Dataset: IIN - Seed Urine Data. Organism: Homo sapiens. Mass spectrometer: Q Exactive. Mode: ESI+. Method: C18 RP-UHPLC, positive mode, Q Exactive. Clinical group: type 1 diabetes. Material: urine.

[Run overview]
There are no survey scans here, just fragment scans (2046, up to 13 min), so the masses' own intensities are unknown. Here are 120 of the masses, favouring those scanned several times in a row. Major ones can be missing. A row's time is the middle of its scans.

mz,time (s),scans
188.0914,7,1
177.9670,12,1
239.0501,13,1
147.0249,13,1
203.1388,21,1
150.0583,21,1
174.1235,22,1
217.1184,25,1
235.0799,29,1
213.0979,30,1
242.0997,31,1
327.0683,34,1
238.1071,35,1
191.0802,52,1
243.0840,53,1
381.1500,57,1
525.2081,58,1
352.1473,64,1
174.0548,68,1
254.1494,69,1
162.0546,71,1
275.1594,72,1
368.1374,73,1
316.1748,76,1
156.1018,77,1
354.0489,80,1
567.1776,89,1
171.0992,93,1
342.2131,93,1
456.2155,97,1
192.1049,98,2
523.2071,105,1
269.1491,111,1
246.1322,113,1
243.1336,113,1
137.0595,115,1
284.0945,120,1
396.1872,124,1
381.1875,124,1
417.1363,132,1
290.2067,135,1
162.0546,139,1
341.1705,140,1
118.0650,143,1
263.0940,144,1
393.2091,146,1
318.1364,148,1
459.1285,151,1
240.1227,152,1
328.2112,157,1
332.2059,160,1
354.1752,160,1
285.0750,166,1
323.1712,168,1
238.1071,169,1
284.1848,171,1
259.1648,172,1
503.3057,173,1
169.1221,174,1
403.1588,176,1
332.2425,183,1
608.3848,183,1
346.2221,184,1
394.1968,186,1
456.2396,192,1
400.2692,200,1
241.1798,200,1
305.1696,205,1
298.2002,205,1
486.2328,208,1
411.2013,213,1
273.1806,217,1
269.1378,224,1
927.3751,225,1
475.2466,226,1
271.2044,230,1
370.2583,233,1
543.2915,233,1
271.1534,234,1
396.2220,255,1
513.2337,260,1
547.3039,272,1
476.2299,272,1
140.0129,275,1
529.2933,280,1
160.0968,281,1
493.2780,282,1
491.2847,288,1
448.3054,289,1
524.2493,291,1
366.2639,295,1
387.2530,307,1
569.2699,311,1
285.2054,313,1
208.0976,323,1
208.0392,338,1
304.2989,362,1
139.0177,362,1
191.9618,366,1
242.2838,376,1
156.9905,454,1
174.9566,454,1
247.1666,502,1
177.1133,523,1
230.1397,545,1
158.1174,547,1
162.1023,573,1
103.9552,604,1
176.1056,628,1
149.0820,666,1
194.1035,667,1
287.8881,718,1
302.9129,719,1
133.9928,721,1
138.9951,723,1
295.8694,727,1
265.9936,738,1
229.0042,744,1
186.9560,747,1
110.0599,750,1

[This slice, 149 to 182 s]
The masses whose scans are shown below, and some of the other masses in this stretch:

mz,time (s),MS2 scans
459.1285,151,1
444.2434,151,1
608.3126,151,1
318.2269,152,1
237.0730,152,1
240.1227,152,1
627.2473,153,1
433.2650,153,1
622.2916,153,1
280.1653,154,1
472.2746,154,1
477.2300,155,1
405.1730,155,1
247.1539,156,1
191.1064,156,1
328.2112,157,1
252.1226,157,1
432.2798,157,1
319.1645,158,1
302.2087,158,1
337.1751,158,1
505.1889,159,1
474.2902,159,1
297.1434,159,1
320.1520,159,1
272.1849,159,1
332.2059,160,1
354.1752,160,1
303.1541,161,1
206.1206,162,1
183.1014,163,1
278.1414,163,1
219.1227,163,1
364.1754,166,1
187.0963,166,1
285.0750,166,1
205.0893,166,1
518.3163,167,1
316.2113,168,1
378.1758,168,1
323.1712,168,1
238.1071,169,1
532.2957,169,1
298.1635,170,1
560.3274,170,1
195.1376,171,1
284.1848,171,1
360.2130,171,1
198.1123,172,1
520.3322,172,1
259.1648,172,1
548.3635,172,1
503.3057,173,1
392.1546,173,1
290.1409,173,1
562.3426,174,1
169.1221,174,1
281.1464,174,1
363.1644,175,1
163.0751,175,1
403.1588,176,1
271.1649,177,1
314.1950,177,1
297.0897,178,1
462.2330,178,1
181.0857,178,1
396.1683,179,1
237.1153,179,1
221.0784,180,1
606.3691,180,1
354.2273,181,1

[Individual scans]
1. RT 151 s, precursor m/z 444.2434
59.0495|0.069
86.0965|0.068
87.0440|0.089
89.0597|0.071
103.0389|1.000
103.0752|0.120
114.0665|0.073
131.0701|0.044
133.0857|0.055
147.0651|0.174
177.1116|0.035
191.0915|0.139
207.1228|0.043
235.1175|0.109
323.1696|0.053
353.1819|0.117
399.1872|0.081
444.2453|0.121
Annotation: Ion C18H38NO11+, likely [M+NH4]+ of C18H34O11; structure open. (p = 0.93). Likely class: Carboxylic acids and derivatives.
Possible structures for C18H34O11 [M+NH4]+ (probability):
- CCOC(=O)COCCOCCOCCOCCOCCOCCOCC(=O)O (in silico) (12%)
- COC(=O)COCCOCCOCCOCCOCCOCCOCC(=O)OC (5%)
- COC(=O)CCOCCOCCOCCOCCOCCOCCOCC(=O)O (5%)
- not listed (78%)
Fragment ions:
- 444.2453 = C18H38NO11+ (precursor)
- 399.1872 = C16H31O11+
- 353.1819 = C15H29O9+
- 323.1696 = C14H27O8+
- 235.1175 = C10H19O6+
- 207.1228 = C9H19O5+
- 191.0915 = C8H15O5+
- 147.0651 = C6H11O4+
- 133.0857 = C6H13O3+
- 131.0701 = C6H11O3+
- 103.0752 = C5H11O2+
- 103.0389 = C4H7O3+
- 89.0597 = C4H9O2+
- 87.0440 = C4H7O2+
- 59.0495 = C3H7O+

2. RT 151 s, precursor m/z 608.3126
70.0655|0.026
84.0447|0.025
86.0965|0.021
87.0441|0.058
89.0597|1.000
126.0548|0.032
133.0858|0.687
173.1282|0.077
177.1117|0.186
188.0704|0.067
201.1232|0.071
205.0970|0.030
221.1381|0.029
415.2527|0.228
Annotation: Ion C24H50NO16+, likely [M+NH4]+ of C24H46O16; structure open. (p = 0.94). Likely class: Organooxygen compounds.
Possible structures for C24H46O16 [M+NH4]+ (probability):
- O=C(O)C1OC(OCCOCCOCCOCCOCCOCCOCCOCCOCCO)C(O)C(O)C1O (in silico) (12%)
- not listed (88%)
Fragment ions:
- 415.2527 = C18H39O10+
- 188.0704 = C11H10NO2+
- 177.1117 = C8H17O4+
- 133.0858 = C6H13O3+
- 89.0597 = C4H9O2+
- 87.0441 = C4H7O2+

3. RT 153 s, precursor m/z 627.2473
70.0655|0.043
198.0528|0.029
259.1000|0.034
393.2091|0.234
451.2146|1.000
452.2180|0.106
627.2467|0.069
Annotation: Ion C24H44NaO17+, likely [M+Na]+ of C24H44O17; structure open. (p = 0.90). Likely class: Organooxygen compounds. Another ion of the same compound would help confirm this.
Fragment ions:
- 627.2467 = C24H44NaO17+ (precursor)
- 451.2146 = C18H36NaO11+
- 393.2091 = C16H34NaO9+

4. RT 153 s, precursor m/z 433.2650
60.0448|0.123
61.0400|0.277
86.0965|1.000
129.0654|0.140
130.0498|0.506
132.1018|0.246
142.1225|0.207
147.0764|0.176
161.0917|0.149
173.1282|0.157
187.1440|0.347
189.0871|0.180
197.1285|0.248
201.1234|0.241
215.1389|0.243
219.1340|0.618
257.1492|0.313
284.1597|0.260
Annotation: Ion C19H37N4O7+, likely [M+H]+ of C19H36N4O7; structure open. (p = 0.96).
Fragment ions:
- 284.1597 = C13H22N3O4+
- 257.1492 = C12H21N2O4+
- 219.1340 = C9H19N2O4+
- 215.1389 = C10H19N2O3+
- 201.1234 = C9H17N2O3+
- 197.1285 = C10H17N2O2+
- 189.0871 = C7H13N2O4+
- 187.1440 = C9H19N2O2+
- 173.1282 = C8H17N2O2+
- 161.0917 = C6H13N2O3+
- 147.0764 = C5H11N2O3+
- 142.1225 = C8H16NO+
- 132.1018 = C6H14NO2+
- 130.0498 = C5H8NO3+
- 129.0654 = C5H9N2O2+
- 86.0965 = C5H12N+
- 60.0448 = C2H6NO+

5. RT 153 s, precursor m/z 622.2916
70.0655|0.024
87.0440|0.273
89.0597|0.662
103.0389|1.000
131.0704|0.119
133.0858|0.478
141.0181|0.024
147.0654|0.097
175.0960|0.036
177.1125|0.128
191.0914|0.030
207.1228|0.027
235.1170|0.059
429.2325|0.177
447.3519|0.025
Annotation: Comes out with scan 3, and the two masses fit one molecule, C24H44O17, as [M+Na]+ there and [M+NH4]+ here. The ion is then C24H48NO17+.
Possible structures for C24H44O17 [M+NH4]+ (probability):
- O=C(COCCOCCOCCOCCOCCOCCOCCOCCO)OC1OC(C(=O)O)C(O)C(O)C1O (in silico) (14%)
- not listed (86%)
Fragment ions:
- 429.2325 = C18H37O11+
- 235.1170 = C10H19O6+
- 177.1125 = C8H17O4+
- 147.0654 = C6H11O4+
- 133.0858 = C6H13O3+
- 131.0704 = C6H11O3+
- 103.0389 = C4H7O3+
- 89.0597 = C4H9O2+
- 87.0440 = C4H7O2+

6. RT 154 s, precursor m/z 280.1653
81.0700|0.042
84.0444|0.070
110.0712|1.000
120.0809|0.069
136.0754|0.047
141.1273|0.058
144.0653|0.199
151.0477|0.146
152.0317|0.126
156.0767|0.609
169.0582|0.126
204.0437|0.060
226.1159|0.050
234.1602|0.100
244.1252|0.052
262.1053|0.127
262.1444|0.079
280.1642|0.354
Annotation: [M+H]+ of C14H21N3O3. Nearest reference: FA 8:1 amide of histidine; the fit is partial. The chain is known only by its carbons and double bonds.
Fragment ions:
- 280.1642 = C14H22N3O3+ (precursor)
- 234.1602 = C13H20N3O+
- 156.0767 = C6H10N3O2+
- 144.0653 = C6H10NO3+
- 141.1273 = C9H17O+
- 136.0754 = C8H10NO+
- 120.0809 = C8H10N+
- 110.0712 = C5H8N3+
- 84.0444 = C4H6NO+
- 81.0700 = C6H9+

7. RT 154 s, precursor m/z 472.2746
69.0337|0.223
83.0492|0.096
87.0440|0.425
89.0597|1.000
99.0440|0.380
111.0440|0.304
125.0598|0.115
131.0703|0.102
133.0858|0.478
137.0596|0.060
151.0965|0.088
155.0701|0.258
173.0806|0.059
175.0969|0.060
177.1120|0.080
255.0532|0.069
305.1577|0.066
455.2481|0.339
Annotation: Ion C20H42NO11+, likely [M+NH4]+ of C20H38O11; structure open. (p = 0.96).
Possible structures for C20H38O11 [M+NH4]+ (probability):
- OCCOCCOCCOCCOC1COC2C(OCCOCCOCCO)COC12 (in silico) (12%)
- OCCOCCOCCOCCOC=COC=COCCOCCOCCOCCO (in silico) (3%)
- not listed (85%)
Fragment ions:
- 455.2481 = C20H39O11+
- 177.1120 = C8H17O4+
- 175.0969 = C8H15O4+
- 173.0806 = C8H13O4+
- 155.0701 = C8H11O3+
- 151.0965 = C6H15O4+
- 137.0596 = C8H9O2+
- 133.0858 = C6H13O3+
- 131.0703 = C6H11O3+
- 125.0598 = C7H9O2+
- 111.0440 = C6H7O2+
- 99.0440 = C5H7O2+
- 89.0597 = C4H9O2+
- 87.0440 = C4H7O2+
- 83.0492 = C5H7O+
- 69.0337 = C4H5O+

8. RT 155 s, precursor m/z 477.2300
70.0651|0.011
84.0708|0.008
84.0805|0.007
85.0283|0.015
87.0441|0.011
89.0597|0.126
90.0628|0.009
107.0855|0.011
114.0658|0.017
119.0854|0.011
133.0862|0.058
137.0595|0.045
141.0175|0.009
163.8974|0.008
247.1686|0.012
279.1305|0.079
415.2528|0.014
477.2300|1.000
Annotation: Comes out with scan 4, and the two masses fit one molecule, C19H36N4O7, as [M+H]+ there and [M+2Na-H]+ here. Going by this scan only: Ion C20H38NaO11+, likely [M+Na]+ of C20H38O11; structure open. Another ion of the same compound would help confirm this. (p = 0.90).
Fragment ions:
- 477.2300 = C20H38NaO11+ (precursor)
- 247.1686 = C16H23O2+
- 141.0175 = C6H5O4+
- 137.0595 = C8H9O2+
- 133.0862 = C6H13O3+
- 119.0854 = C9H11+
- 107.0855 = C8H11+
- 89.0597 = C4H9O2+
- 87.0441 = C4H7O2+
- 85.0283 = C4H5O2+

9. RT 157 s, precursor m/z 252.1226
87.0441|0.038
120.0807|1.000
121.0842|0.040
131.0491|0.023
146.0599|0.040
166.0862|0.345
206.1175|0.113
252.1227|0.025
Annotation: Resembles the [M+H]+ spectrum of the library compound (CCC(=O)NC(Cc1ccccc1)C(=O)O, m/z 222.1125); the precursor differs by +CH2O. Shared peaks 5, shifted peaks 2. Likely C13H17NO4, observed as [M+H]+.
Fragment ions:
- 252.1227 = C13H18NO4+ (precursor)
- 206.1175 = C12H16NO2+
- 166.0862 = C9H12NO2+
- 131.0491 = C9H7O+
- 120.0807 = C8H10N+
- 87.0441 = C4H7O2+

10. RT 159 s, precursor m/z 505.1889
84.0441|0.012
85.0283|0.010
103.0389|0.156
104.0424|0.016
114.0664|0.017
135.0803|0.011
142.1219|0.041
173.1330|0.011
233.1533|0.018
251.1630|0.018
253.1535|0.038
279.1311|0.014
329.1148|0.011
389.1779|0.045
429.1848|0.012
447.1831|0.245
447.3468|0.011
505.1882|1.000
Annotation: Low-mass fragments fit 114.0664 C4H8N3O+, 103.0389 C4H7O3+.

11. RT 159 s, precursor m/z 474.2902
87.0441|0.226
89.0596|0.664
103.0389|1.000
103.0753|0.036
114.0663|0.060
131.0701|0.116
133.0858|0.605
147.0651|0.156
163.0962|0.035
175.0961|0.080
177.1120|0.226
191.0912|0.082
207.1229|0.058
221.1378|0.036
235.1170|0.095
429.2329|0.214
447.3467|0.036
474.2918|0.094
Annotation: Ion C20H44NO11+, likely [M+NH4]+ of C20H40O11; structure open. (p = 0.98).
Possible structures for C20H40O11 [M+NH4]+ (probability):
- CCOC(=O)COCCOCCOCCOCCOCCOCCOCCOCCO (in silico) (19%)
- not listed (81%)
Fragment ions:
- 474.2918 = C20H44NO11+ (precursor)
- 429.2329 = C18H37O11+
- 235.1170 = C10H19O6+
- 207.1229 = C9H19O5+
- 191.0912 = C8H15O5+
- 177.1120 = C8H17O4+
- 175.0961 = C8H15O4+
- 147.0651 = C6H11O4+
- 133.0858 = C6H13O3+
- 131.0701 = C6H11O3+
- 103.0389 = C4H7O3+
- 89.0596 = C4H9O2+
- 87.0441 = C4H7O2+

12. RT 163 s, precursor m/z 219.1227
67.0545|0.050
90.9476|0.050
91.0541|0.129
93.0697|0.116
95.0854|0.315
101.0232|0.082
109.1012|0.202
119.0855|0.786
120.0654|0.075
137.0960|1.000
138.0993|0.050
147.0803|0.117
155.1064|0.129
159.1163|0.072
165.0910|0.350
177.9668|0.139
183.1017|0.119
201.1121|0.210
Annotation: Ion C10H19O5+, likely [M+H]+ of C10H18O5; structure open. (p = 1.00).
Fragment ions:
- 201.1121 = C10H17O4+
- 183.1017 = C10H15O3+
- 165.0910 = C10H13O2+
- 155.1064 = C9H15O2+
- 147.0803 = C10H11O+
- 137.0960 = C9H13O+
- 119.0855 = C9H11+
- 109.1012 = C8H13+
- 101.0232 = C4H5O3+
- 95.0854 = C7H11+
- 93.0697 = C7H9+
- 91.0541 = C7H7+
- 67.0545 = C5H7+

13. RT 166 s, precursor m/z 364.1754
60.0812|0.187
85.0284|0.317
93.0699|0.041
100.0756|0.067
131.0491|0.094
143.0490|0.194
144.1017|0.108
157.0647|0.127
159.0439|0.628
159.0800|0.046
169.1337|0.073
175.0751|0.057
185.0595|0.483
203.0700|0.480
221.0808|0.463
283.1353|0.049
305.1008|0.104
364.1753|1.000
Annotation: Ion C19H26NO6+, likely [M+H]+ of C19H25NO6; structure open. (p = 0.95).
Fragment ions:
- 364.1753 = C19H26NO6+ (precursor)
- 305.1008 = C16H17O6+
- 221.0808 = C12H13O4+
- 203.0700 = C12H11O3+
- 185.0595 = C12H9O2+
- 175.0751 = C11H11O2+
- 159.0800 = C11H11O+
- 159.0439 = C10H7O2+
- 157.0647 = C11H9O+
- 144.1017 = C7H14NO2+
- 143.0490 = C10H7O+
- 131.0491 = C9H7O+
- 100.0756 = C5H10NO+
- 93.0699 = C7H9+
- 85.0284 = C4H5O2+
- 60.0812 = C3H10N+

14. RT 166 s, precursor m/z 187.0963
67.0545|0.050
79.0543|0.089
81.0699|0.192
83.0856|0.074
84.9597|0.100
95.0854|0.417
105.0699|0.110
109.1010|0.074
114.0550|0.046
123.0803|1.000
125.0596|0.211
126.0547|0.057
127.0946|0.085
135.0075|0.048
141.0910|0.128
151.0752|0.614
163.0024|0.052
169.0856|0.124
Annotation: The ion is C9H15O4+. (p = 1.00).
Fragment ions:
- 169.0856 = C9H13O3+
- 151.0752 = C9H11O2+
- 141.0910 = C8H13O2+
- 125.0596 = C7H9O2+
- 123.0803 = C8H11O+
- 109.1010 = C8H13+
- 105.0699 = C8H9+
- 95.0854 = C7H11+
- 83.0856 = C6H11+
- 81.0699 = C6H9+
- 79.0543 = C6H7+
- 67.0545 = C5H7+

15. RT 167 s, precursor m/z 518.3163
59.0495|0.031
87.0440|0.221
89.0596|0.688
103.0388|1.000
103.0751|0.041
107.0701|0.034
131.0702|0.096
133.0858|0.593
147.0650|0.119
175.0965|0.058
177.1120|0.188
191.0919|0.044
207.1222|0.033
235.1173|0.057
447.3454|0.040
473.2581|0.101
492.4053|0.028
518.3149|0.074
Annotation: Ion C22H48NO12+, likely [M+NH4]+ of C22H44O12; structure open. (p = 0.94). Likely class: Carboxylic acids and derivatives.
Possible structures for C22H44O12 [M+NH4]+ (probability):
- CCOC(=O)COCCOCCOCCOCCOCCOCCOCCOCCOCCO (in silico) (20%)
- COC(=O)CCOCCOCCOCCOCCOCCOCCOCCOCCOCCO (3%)
- not listed (77%)
Fragment ions:
- 518.3149 = C22H48NO12+ (precursor)
- 473.2581 = C20H41O12+
- 235.1173 = C10H19O6+
- 191.0919 = C8H15O5+
- 177.1120 = C8H17O4+
- 175.0965 = C8H15O4+
- 147.0650 = C6H11O4+
- 133.0858 = C6H13O3+
- 131.0702 = C6H11O3+
- 103.0751 = C5H11O2+
- 103.0388 = C4H7O3+
- 89.0596 = C4H9O2+
- 87.0440 = C4H7O2+

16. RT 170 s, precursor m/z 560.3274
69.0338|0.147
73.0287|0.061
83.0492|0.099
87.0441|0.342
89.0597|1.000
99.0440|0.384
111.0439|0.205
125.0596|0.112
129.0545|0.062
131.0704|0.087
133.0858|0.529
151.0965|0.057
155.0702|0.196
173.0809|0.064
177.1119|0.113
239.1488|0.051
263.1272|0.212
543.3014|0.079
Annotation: Ion C24H50NO13+, likely [M+NH4]+ of C24H46O13; structure open. (p = 0.98).
Fragment ions:
- 543.3014 = C24H47O13+
- 263.1272 = C15H19O4+
- 239.1488 = C10H23O6+
- 177.1119 = C8H17O4+
- 173.0809 = C8H13O4+
- 155.0702 = C8H11O3+
- 151.0965 = C6H15O4+
- 133.0858 = C6H13O3+
- 131.0704 = C6H11O3+
- 129.0545 = C6H9O3+
- 125.0596 = C7H9O2+
- 111.0439 = C6H7O2+
- 99.0440 = C5H7O2+
- 89.0597 = C4H9O2+
- 87.0441 = C4H7O2+
- 83.0492 = C5H7O+
- 73.0287 = C3H5O2+
- 69.0338 = C4H5O+

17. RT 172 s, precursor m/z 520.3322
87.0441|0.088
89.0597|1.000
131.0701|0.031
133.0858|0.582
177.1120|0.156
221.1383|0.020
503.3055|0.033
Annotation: Putatively undecaethylene glycol (C22H46O12, [M+NH4]+): C(COCCOCCO)OCCOCCOCCOCCOCCOCCOCCOCCO. Belongs to Organic oxygen compounds > Organooxygen compounds.
Fragment ions:
- 503.3055 = C22H47O12+
- 221.1383 = C10H21O5+ from *CCOCCOCCOCCOCCO
- 177.1120 = C8H17O4+ from *CCOCCOCCOCCO
- 133.0858 = C6H13O3+ from *CCOCCOCCO
- 131.0701 = C6H11O3+
- 89.0597 = C4H9O2+ from *CCOCCO
- 87.0441 = C4H7O2+

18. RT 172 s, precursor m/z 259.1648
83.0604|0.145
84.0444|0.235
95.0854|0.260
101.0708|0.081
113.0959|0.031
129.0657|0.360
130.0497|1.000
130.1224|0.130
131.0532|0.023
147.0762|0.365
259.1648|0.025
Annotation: Tentatively 4-methylhexanoylglutamine, CCC(C)CCC(=O)NC(CCC(N)=O)C(=O)O or a related isomer (C12H22N2O4, [M+H]+). (p = 0.53). Likely class: Carboxylic acids and derivatives.
Fragment ions:
- 259.1648 = C12H23N2O4+ (precursor)
- 147.0762 = C5H11N2O3+
- 130.1224 = C7H16NO+
- 130.0497 = C5H8NO3+
- 129.0657 = C5H9N2O2+
- 101.0708 = C4H9N2O+
- 95.0854 = C7H11+
- 84.0444 = C4H6NO+
- 83.0604 = C4H7N2+

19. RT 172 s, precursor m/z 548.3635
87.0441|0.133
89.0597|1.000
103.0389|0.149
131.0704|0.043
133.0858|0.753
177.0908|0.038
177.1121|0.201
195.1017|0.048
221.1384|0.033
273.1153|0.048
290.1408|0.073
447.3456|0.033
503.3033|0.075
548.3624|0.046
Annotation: Ion C24H54NO12+, likely [M+NH4]+ of C24H50O12; structure open. (p = 0.93). Likely class: Organooxygen compounds.
Possible structures for C24H50O12 [M+NH4]+ (probability):
- CCOCCOCCOCCOCCOCCOCCOCCOCCOCCOCCOCCO (in silico) (13%)
- not listed (87%)
Fragment ions:
- 548.3624 = C24H54NO12+ (precursor)
- 195.1017 = C11H15O3+
- 177.1121 = C8H17O4+
- 133.0858 = C6H13O3+
- 131.0704 = C6H11O3+
- 103.0389 = C4H7O3+
- 89.0597 = C4H9O2+
- 87.0441 = C4H7O2+

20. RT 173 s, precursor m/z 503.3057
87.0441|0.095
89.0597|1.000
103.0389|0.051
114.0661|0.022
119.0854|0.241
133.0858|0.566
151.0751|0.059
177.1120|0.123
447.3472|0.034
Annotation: Appears at about the same time as scan 17, and together they fit one molecule, C22H46O12, as [M+NH4]+ there and [M+H]+ here. Level 3: C22H46O12 | [M+H]+ | undecaethylene glycol or isomer | OCCOCCOCCOCCOCCOCCOCCOCCOCCOCCOCCO. Compound class: Organooxygen compounds.
Fragment ions:
- 177.1120 = C8H17O4+
- 133.0858 = C6H13O3+
- 89.0597 = C4H9O2+
- 87.0441 = C4H7O2+

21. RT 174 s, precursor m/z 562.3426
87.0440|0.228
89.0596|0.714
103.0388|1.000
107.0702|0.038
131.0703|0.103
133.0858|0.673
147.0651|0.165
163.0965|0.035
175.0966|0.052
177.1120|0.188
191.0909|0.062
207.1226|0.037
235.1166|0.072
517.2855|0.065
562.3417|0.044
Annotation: Ion C24H52NO13+, likely [M+NH4]+ of C24H48O13; structure open. (p = 0.99). Likely class: Carboxylic acids and derivatives.
Possible structures for C24H48O13 [M+NH4]+ (probability):
- CCOC(=O)COCCOCCOCCOCCOCCOCCOCCOCCOCCOCCO (in silico) (19%)
- COC(=O)CCOCCOCCOCCOCCOCCOCCOCCOCCOCCOCCO (3%)
- not listed (78%)
Fragment ions:
- 562.3417 = C24H52NO13+ (precursor)
- 517.2855 = C22H45O13+
- 235.1166 = C10H19O6+
- 191.0909 = C8H15O5+
- 177.1120 = C8H17O4+
- 175.0966 = C8H15O4+
- 147.0651 = C6H11O4+
- 133.0858 = C6H13O3+
- 131.0703 = C6H11O3+
- 103.0388 = C4H7O3+
- 89.0596 = C4H9O2+
- 87.0440 = C4H7O2+

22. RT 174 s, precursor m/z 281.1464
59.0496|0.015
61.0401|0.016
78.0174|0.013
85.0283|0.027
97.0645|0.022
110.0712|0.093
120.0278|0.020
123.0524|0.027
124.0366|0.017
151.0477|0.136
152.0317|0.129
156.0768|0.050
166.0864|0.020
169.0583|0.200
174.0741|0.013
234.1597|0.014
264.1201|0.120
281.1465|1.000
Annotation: Appears at about the same time as scan 18, and together they fit one molecule, C12H22N2O4, as [M+H]+ there and [M+Na]+ here. So this ion is probably C12H22N2NaO4+.
Fragment ions:
- 281.1465 = C12H22N2NaO4+ (precursor)
- 264.1201 = C12H19NNaO4+
- 174.0741 = C5H13NNaO4+
- 169.0583 = C5H10N2NaO3+
- 166.0864 = C9H12NO2+
- 152.0317 = C5H7NNaO3+
- 151.0477 = C5H8N2NaO2+
- 124.0366 = C4H7NNaO2+
- 123.0524 = C4H8N2NaO+
- 97.0645 = C6H9O+
- 85.0283 = C4H5O2+
- 59.0496 = C3H7O+

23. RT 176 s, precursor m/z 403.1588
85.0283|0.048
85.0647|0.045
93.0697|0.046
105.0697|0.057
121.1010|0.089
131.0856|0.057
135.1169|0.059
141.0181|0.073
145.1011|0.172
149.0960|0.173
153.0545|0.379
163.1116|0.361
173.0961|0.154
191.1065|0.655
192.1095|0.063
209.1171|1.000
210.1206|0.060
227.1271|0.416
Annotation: Ion C18H27O10+, likely [M+H]+ of C18H26O10; structure open. (p = 0.95).
Fragment ions:
- 227.1271 = C12H19O4+
- 209.1171 = C12H17O3+
- 191.1065 = C12H15O2+
- 173.0961 = C12H13O+
- 163.1116 = C11H15O+
- 153.0545 = C8H9O3+
- 149.0960 = C10H13O+
- 145.1011 = C11H13+
- 141.0181 = C6H5O4+
- 135.1169 = C10H15+
- 131.0856 = C10H11+
- 121.1010 = C9H13+
- 105.0697 = C8H9+
- 93.0697 = C7H9+
- 85.0647 = C5H9O+
- 85.0283 = C4H5O2+

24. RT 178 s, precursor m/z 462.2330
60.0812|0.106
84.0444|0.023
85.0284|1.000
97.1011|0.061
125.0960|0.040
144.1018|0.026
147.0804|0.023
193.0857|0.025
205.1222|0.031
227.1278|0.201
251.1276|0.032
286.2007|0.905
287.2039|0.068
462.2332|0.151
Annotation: Ion C21H36NO10+, likely [M+H]+ of C21H35NO10; structure open. (p = 0.86). Likely class: Fatty Acyls.
Fragment ions:
- 462.2332 = C21H36NO10+ (precursor)
- 286.2007 = C15H28NO4+
- 227.1278 = C12H19O4+
- 97.1011 = C7H13+
- 85.0284 = C4H5O2+
- 60.0812 = C3H10N+

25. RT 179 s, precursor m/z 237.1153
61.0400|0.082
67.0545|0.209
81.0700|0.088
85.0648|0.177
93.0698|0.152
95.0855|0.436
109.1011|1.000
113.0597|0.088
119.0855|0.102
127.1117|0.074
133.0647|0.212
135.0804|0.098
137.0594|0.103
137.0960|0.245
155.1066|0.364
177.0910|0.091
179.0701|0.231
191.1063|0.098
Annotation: Ion C10H21O4S+, likely [M+H]+ of C10H20O4S; structure open. (p = 0.90).
Possible structures for C10H20O4S [M+H]+ (probability):
- C[S+]([O-])CCCCCCC(O)CC(=O)O (in silico) (7%)
- C[S+]([O-])CCCCCC(O)CCC(=O)O (in silico) (4%)
- not listed (89%)
Fragment ions:
- 155.1066 = C9H15O2+
- 137.0960 = C9H13O+
- 137.0594 = C8H9O2+
- 135.0804 = C9H11O+
- 133.0647 = C9H9O+
- 127.1117 = C8H15O+
- 119.0855 = C9H11+
- 113.0597 = C6H9O2+
- 109.1011 = C8H13+
- 95.0855 = C7H11+
- 93.0698 = C7H9+
- 85.0648 = C5H9O+
- 81.0700 = C6H9+
- 67.0545 = C5H7+

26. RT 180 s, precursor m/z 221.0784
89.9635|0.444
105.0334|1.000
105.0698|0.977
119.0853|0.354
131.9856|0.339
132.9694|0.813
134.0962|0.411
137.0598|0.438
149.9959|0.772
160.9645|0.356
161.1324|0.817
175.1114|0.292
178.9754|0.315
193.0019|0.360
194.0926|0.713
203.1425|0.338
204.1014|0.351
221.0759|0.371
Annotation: Low-mass fragments fit 137.0598 C8H9O2+, 119.0853 C9H11+, 105.0698 C8H9+.

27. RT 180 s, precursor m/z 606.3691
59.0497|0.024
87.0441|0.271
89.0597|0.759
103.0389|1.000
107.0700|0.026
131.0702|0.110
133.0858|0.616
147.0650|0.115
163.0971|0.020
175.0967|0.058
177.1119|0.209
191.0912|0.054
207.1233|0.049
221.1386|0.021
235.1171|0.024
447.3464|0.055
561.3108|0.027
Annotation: Ion C26H56NO14+, likely [M+NH4]+ of C26H52O14; structure open. (p = 0.99).
Possible structures for C26H52O14 [M+NH4]+ (probability):
- CCOC(=O)COCCOCCOCCOCCOCCOCCOCCOCCOCCOCCOCCO (in silico) (11%)
- COC(=O)CCOCCOCCOCCOCCOCCOCCOCCOCCOCCOCCOCCO (6%)
- not listed (83%)
Fragment ions:
- 207.1233 = C9H19O5+
- 191.0912 = C8H15O5+
- 177.1119 = C8H17O4+
- 175.0967 = C8H15O4+
- 147.0650 = C6H11O4+
- 133.0858 = C6H13O3+
- 131.0702 = C6H11O3+
- 103.0389 = C4H7O3+
- 89.0597 = C4H9O2+
- 87.0441 = C4H7O2+

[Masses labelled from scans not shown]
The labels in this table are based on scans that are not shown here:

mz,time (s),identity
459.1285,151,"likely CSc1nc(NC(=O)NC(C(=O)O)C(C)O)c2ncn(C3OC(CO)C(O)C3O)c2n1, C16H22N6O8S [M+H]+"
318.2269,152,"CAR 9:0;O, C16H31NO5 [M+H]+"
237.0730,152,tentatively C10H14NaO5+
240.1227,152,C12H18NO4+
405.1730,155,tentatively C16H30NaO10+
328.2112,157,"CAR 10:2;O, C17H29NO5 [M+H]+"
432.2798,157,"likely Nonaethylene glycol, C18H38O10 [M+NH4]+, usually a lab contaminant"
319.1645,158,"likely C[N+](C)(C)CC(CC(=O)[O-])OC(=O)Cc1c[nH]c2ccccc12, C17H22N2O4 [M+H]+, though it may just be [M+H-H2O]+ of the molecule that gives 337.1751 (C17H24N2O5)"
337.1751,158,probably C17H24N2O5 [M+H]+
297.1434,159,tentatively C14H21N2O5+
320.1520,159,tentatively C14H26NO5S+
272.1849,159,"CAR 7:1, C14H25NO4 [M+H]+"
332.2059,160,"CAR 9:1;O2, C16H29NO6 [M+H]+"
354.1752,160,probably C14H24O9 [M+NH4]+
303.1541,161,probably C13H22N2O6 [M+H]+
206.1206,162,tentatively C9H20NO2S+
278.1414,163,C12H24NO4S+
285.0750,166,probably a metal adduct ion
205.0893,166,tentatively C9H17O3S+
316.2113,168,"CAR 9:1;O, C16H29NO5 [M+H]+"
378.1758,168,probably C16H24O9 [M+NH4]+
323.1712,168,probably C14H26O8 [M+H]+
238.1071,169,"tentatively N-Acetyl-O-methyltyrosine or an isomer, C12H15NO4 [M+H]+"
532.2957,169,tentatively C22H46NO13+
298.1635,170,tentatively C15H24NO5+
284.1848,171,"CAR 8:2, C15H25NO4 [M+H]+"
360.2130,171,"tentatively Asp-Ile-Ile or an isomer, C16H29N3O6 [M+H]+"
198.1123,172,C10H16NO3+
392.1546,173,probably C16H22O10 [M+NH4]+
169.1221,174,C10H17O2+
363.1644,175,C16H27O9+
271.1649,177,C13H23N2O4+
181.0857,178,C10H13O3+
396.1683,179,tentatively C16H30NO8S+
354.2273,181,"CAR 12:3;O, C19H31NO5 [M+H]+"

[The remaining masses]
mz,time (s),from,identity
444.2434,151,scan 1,probably C18H34O11 [M+NH4]+
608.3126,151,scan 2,probably C24H46O16 [M+NH4]+
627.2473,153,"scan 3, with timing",probably [M+Na]+ of the molecule that gives 622.2916 (C24H44O17)
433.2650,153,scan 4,probably C19H36N4O7 [M+H]+
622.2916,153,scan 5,probably C24H44O17 [M+NH4]+
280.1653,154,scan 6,"tentatively FA 8:1 amide of histidine or an isomer, C14H21N3O3 [M+H]+"
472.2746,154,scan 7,probably C20H38O11 [M+NH4]+
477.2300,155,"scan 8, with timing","probably C20H38O11 [M+Na]+, though it may just be [M+2Na-H]+ of the molecule that gives 433.2650 (C19H36N4O7)"
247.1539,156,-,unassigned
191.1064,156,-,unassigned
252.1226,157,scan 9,probably C13H17NO4 [M+H]+
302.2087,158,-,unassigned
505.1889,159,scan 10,unassigned
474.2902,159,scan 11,"probably C20H40O11 [M+NH4]+, in a PEG-type series, so probably a contaminant"
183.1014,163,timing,probably [M+H-2H2O]+ of the molecule that gives 219.1227 (C10H18O5)
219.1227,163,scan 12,probably C10H18O5 [M+H]+
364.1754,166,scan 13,probably C19H25NO6 [M+H]+
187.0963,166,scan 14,C9H15O4+
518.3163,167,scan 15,"probably C22H44O12 [M+NH4]+, in a PEG-type series, so probably a contaminant"
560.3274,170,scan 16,probably C24H46O13 [M+NH4]+
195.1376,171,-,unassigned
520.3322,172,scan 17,"putatively undecaethylene glycol, C22H46O12 [M+NH4]+, usually a lab contaminant"
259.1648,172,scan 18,"tentatively 4-methylhexanoylglutamine or an isomer, C12H22N2O4 [M+H]+"
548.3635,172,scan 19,probably C24H50O12 [M+NH4]+
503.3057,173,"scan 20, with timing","probably [M+H]+ of the molecule that gives 520.3322 (putatively undecaethylene glycol), usually a lab contaminant"
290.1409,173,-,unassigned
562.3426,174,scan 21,"probably C24H48O13 [M+NH4]+, in a PEG-type series, so probably a contaminant"
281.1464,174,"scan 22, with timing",probably [M+Na]+ of the molecule that gives 259.1648 (tentatively 4-methylhexanoylglutamine or an isomer)
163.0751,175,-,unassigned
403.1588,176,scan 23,probably C18H26O10 [M+H]+
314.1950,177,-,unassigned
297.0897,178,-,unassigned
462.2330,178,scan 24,probably C21H35NO10 [M+H]+
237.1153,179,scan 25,probably C10H20O4S [M+H]+
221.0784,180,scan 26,unassigned
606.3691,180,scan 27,"probably C26H52O14 [M+NH4]+, in a PEG-type series, so probably a contaminant"

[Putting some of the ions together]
- At 153 s, 2 masses probably come from one molecule, C24H44O17: 622.2916 [M+NH4]+ and 627.2473 [M+Na]+.
- At 163 s, 2 masses probably come from one molecule, C10H18O5: 219.1227 [M+H]+ and 183.1014 [M+H-2H2O]+.
- At 172 s, 2 masses probably come from one molecule, putatively undecaethylene glycol (C22H46O12), usually a lab contaminant: 520.3322 [M+NH4]+ and 503.3057 [M+H]+.
- At 172 s, 2 masses probably come from one molecule, tentatively 4-methylhexanoylglutamine or an isomer (C12H22N2O4): 259.1648 [M+H]+ and 281.1464 [M+Na]+.